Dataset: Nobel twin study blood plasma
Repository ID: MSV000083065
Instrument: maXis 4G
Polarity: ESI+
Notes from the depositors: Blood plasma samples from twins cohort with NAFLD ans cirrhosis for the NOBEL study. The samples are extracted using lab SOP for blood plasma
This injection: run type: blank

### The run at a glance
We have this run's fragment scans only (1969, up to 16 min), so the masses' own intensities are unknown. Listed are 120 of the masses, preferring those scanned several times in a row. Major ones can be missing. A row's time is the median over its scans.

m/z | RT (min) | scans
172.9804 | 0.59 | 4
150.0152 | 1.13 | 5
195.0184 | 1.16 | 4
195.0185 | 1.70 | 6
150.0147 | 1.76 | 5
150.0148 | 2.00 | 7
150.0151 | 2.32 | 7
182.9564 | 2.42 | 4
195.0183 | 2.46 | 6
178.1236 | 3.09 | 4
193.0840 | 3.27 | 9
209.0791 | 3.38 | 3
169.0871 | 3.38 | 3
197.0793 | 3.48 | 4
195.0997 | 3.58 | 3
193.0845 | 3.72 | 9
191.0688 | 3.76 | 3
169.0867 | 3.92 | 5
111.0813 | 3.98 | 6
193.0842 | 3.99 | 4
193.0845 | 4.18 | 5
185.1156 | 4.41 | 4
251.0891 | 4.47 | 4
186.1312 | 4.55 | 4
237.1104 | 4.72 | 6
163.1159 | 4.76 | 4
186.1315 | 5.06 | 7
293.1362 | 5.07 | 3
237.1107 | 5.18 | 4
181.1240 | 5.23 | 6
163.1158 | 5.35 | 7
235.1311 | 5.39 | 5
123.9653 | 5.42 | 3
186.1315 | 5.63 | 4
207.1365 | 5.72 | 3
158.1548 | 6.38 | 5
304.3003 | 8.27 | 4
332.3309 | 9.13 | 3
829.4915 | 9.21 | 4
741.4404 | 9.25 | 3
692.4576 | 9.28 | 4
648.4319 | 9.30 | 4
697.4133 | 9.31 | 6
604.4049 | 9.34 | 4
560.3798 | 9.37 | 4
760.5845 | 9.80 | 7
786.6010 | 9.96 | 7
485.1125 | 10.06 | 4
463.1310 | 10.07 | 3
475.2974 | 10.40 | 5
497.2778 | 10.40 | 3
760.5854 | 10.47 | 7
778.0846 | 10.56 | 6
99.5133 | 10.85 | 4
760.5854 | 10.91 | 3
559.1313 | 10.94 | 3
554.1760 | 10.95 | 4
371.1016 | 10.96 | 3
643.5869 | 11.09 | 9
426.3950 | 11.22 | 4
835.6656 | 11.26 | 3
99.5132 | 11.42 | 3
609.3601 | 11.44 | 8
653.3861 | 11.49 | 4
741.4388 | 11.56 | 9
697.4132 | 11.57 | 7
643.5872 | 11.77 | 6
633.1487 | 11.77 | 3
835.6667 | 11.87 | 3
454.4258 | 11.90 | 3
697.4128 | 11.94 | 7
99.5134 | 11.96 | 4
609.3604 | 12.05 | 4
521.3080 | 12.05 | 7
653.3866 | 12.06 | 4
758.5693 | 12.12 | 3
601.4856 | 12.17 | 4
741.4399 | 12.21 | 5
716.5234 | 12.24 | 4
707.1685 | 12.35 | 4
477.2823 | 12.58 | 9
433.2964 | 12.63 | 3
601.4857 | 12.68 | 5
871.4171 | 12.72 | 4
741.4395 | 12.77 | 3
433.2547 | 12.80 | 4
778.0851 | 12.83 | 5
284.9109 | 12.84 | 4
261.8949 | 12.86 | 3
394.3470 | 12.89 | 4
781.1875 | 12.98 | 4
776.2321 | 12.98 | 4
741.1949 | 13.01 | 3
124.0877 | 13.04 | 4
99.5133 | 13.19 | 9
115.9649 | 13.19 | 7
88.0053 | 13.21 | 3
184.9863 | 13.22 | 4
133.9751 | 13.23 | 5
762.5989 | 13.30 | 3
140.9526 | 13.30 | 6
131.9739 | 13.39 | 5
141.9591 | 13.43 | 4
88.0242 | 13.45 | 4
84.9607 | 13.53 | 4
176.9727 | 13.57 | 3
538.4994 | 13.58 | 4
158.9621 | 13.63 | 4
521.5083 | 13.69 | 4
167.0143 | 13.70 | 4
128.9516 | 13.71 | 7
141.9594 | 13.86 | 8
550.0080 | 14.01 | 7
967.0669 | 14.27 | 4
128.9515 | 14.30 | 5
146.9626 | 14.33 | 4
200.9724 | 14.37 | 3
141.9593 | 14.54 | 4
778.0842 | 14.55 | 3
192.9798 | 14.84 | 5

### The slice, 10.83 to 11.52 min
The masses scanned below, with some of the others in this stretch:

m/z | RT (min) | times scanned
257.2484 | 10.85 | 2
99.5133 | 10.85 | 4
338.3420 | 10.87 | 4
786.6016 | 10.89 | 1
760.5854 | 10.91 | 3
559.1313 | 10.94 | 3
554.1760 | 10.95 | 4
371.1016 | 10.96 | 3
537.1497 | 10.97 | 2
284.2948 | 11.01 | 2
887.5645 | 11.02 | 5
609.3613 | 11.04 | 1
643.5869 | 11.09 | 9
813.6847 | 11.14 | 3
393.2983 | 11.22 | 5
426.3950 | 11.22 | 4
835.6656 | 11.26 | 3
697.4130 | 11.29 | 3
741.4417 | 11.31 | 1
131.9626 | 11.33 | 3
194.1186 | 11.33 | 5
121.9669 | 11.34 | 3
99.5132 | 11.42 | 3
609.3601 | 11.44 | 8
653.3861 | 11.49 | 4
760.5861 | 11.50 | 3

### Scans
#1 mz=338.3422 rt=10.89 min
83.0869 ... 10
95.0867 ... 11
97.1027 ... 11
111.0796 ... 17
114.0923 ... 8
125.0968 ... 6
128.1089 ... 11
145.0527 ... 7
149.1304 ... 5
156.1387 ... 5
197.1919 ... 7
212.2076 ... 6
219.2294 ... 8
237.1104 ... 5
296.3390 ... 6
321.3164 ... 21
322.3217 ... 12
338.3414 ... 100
Likely the lipid FA 22:1 amide (C22H43NO, [M+H]+).

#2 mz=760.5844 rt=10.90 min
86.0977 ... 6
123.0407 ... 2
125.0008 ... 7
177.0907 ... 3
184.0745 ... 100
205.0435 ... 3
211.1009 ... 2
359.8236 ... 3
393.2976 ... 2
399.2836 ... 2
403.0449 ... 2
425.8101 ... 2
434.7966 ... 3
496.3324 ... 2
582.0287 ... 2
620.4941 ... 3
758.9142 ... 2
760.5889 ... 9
phosphatidylcholine; PC 34:1; C42H82NO8P; [M+H]+. Only the total of carbons and double bonds is known.
Peak formulas, by exact mass:
  125.0008 C2H6O4P+
  760.5889 C42H83NO8P+ precursor

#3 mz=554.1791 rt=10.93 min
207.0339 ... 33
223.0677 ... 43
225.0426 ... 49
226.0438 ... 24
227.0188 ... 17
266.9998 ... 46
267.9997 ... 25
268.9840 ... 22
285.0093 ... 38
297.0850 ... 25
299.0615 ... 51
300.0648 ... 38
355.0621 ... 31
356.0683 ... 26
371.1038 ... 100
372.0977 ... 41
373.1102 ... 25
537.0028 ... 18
Reads as siloxane background ion. This scan alone may not settle the call. Estimated probability 0.93.

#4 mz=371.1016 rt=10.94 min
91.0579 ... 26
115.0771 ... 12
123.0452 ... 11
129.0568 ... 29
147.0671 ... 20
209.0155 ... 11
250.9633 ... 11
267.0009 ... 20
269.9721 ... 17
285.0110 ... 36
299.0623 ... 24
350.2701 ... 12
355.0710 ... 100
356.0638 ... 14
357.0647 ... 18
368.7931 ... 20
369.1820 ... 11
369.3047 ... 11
Reads as siloxane background ion. This scan alone may not settle the call. Estimated probability 0.93.

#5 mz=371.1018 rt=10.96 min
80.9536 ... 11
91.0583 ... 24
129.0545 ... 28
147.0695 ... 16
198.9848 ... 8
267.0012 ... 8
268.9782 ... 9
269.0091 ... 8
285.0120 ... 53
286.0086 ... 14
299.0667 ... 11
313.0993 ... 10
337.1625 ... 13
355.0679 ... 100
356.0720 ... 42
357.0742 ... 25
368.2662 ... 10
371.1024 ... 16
Reads as siloxane background ion. This scan alone may not settle the call. Estimated probability 0.93.

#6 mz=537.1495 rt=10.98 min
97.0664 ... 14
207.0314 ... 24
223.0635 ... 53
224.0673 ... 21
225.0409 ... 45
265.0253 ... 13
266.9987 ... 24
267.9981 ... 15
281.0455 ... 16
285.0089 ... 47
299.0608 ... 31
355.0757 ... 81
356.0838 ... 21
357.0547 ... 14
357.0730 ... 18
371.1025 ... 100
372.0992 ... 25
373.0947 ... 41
Reads as siloxane background ion. Estimated probability 0.95.

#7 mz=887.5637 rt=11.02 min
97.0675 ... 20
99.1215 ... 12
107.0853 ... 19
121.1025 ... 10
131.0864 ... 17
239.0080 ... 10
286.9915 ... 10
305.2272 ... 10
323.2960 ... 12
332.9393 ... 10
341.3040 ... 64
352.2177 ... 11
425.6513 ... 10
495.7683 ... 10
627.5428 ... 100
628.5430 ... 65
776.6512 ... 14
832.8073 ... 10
Ion formula probably C47H84O13P+. Estimated probability 0.75.
Peak formulas, by exact mass:
  107.0853 C8H11+
  131.0864 C10H11+
  305.2272 C23H29+
  323.2960 C21H39O2+
  341.3040 C21H41O3+
  628.5430 C41H72O4+•

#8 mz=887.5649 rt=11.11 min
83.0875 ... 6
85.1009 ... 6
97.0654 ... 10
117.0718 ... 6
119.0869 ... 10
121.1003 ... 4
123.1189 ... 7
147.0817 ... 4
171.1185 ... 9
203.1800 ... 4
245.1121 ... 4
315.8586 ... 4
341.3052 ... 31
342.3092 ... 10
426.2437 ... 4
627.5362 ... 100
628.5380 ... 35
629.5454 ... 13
Likely the lipid PI 38:4 (C47H83O13P, [M+H]+). This scan alone may not settle the call. Estimated probability 0.70.
Peak formulas, by exact mass:
  85.1009 C6H13+
  97.0654 C6H9O+
  203.1800 C15H23+
  341.3052 C21H41O3+
  627.5362 C41H71O4+

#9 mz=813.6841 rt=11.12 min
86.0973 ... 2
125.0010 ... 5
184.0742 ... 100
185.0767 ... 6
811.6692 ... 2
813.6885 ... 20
[M+H]+ of SM 42:2;O2, C47H93N2O6P (rule-based lipid annotation). Sum composition; the individual chains are not resolved.
Peak formulas, by exact mass:
  184.0742 C5H15NO4P+
  813.6885 C47H94N2O6P+ precursor

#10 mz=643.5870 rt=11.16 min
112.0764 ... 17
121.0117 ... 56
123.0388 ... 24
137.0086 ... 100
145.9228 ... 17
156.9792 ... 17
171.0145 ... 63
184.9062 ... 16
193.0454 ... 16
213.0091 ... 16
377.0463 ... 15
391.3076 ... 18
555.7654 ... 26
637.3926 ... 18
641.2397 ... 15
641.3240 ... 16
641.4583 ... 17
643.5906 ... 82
Formula: undetermined. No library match.

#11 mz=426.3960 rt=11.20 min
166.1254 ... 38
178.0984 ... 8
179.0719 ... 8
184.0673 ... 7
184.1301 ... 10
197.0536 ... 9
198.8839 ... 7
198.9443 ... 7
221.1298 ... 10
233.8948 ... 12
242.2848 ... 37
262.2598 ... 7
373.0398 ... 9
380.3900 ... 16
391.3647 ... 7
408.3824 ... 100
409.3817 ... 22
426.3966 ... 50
Ion formula probably C26H52NO3+. This scan alone may not settle the call. Estimated probability 0.87.
Peak formulas, by exact mass:
  242.2848 C16H36N+
  380.3900 C25H50NO+ loss of CH2O2
  408.3824 C26H50NO2+ loss of H2O
  426.3966 C26H52NO3+ precursor

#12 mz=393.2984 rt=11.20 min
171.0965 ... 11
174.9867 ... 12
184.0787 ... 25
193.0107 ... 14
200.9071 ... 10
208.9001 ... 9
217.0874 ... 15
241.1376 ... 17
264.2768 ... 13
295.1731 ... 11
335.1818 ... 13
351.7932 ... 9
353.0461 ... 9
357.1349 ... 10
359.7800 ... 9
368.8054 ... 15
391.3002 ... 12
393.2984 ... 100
Ion formula probably C22H42NaO4+. Another ion of the same compound would help confirm this.

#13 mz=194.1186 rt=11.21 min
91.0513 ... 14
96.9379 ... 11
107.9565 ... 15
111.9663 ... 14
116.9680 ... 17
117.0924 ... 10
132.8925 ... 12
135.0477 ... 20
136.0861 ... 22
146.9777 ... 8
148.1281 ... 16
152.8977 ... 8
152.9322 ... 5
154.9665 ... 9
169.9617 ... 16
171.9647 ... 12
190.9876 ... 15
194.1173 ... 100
Ion formula probably C11H16NO2+. This scan alone may not settle the call. Much of the strong signal is not assigned to this ion.

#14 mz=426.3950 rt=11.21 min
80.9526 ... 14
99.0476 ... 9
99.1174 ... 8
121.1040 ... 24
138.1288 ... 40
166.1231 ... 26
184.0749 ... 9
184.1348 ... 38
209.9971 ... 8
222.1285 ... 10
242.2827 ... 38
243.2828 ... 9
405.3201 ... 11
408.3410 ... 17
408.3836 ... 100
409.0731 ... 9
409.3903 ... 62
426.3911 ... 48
Ion formula C26H52NO3+; adduct and structure open. Estimated probability 0.96.
Peak formulas, by exact mass:
  99.1174 C7H15+
  166.1231 C10H16NO+
  408.3836 C26H50NO2+ loss of H2O
  426.3911 C26H52NO3+ precursor

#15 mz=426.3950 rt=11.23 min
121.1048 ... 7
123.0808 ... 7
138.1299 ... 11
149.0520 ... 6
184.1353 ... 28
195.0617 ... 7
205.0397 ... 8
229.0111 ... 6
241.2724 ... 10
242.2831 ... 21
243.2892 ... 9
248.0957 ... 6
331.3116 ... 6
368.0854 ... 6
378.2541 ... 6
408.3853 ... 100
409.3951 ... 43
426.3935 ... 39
Ion formula C26H52NO3+; adduct and structure open. Estimated probability 0.93.
Peak formulas, by exact mass:
  123.0808 C8H11O+
  242.2831 C16H36N+
  408.3853 C26H50NO2+ loss of H2O
  426.3935 C26H52NO3+ precursor

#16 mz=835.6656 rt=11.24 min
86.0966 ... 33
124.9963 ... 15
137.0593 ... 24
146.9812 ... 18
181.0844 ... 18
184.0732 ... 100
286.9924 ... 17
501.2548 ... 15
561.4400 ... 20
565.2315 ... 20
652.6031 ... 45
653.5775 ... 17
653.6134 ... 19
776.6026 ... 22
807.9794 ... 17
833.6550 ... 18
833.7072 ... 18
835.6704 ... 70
Ion formula C47H93N2NaO6P+; adduct and structure open. Another ion of the same compound would help confirm this. Estimated probability 0.93.
Peak formulas, by exact mass:
  86.0966 C5H12N+
  124.9963 C2H2N2NaO3+
  137.0593 C8H9O2+
  146.9812 C2H5NaO4P+
  181.0844 C8H14NaO3+
  835.6704 C47H93N2NaO6P+ precursor

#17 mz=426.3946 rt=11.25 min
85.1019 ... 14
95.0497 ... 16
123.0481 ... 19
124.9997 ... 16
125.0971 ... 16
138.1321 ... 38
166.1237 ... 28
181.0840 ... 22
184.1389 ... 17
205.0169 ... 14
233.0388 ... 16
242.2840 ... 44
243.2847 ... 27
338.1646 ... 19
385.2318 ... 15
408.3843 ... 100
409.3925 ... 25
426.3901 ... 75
Mass differences fit H2O to 408.3843. Formula: undetermined. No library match.

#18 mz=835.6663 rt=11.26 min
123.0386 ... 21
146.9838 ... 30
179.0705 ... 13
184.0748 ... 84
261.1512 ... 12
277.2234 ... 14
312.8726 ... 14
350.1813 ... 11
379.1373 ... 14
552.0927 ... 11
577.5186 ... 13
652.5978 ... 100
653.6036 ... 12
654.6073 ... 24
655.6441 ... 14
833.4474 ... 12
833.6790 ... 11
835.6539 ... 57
Tentatively the lipid SM 42:2;O2 (C47H93N2O6P, [M+Na]+). Estimated probability 0.58.
Peak formulas, by exact mass:
  146.9838 C4H4O4P+
  184.0748 C12H10NO+
  655.6441 C42H84N2NaO+

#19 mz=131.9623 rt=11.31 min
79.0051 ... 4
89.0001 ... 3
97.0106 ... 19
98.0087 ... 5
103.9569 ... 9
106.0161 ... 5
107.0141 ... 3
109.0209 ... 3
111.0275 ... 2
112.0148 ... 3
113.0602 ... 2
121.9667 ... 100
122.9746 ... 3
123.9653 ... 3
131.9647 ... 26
Reads as inorganic or metal-containing ion. Estimated probability 0.80.

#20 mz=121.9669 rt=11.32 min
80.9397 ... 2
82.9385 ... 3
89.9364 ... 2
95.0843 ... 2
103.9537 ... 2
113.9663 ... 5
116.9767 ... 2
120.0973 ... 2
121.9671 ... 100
Reads as inorganic or metal-containing ion. Estimated probability 0.65.

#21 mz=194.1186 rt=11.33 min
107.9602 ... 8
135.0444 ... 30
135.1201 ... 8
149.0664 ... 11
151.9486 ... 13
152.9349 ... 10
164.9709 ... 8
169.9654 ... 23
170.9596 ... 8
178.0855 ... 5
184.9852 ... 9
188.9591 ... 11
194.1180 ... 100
Ion formula probably C11H16NO2+. This scan alone may not settle the call.

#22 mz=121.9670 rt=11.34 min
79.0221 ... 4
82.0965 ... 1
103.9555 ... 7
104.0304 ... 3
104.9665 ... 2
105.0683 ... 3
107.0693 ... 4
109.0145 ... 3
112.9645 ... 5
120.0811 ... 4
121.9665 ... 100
Reads as inorganic or metal-containing ion. This scan alone may not settle the call. Estimated probability 0.78.

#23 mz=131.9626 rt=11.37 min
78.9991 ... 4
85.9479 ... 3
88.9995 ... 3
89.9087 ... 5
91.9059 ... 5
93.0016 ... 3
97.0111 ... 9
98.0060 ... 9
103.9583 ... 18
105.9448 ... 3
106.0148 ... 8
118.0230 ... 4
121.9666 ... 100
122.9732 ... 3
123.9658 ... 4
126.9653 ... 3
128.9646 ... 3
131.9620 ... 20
Reads as inorganic or metal-containing ion. Estimated probability 0.80.

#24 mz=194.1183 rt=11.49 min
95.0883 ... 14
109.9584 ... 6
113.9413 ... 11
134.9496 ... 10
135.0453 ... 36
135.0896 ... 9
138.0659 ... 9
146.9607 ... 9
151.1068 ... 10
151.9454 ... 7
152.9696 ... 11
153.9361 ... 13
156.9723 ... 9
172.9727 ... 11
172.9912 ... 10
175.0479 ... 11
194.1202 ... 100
Mass differences fit C3H9N to 135.0453. Formula: undetermined. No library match.

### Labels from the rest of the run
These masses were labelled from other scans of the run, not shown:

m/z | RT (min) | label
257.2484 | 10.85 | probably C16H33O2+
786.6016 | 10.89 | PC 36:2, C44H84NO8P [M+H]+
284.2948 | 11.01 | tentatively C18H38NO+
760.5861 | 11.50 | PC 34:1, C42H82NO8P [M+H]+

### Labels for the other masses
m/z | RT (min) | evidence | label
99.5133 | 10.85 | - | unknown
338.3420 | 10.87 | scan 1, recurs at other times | likely FA 22:1 amide, C22H43NO [M+H]+, usually a lab contaminant (perhaps background, or a peak's tail)
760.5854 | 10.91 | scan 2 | PC 34:1, C42H82NO8P [M+H]+
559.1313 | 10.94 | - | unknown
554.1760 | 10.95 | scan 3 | probably a siloxane background ion
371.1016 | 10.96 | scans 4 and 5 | probably a siloxane background ion
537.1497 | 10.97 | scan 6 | probably a siloxane background ion
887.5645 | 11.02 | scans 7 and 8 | likely PI 38:4, C47H83O13P [M+H]+
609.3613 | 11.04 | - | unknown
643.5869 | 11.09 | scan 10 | unknown
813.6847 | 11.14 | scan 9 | SM 42:2;O2, C47H93N2O6P [M+H]+
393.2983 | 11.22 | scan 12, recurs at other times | tentatively C22H42NaO4+ (perhaps background, or a peak's tail)
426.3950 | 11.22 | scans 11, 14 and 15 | tentatively C26H52NO3+
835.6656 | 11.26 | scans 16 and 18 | tentatively SM 42:2;O2, C47H93N2O6P [M+Na]+
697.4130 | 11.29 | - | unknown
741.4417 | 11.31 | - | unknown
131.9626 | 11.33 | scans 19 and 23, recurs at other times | probably an inorganic or metal-containing ion (perhaps background, or a peak's tail)
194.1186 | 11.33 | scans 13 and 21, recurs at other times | tentatively C11H16NO2+ (the spectrum may be mixed) (perhaps background, or a peak's tail)
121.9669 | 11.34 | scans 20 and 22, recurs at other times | probably an inorganic or metal-containing ion (perhaps background, or a peak's tail)
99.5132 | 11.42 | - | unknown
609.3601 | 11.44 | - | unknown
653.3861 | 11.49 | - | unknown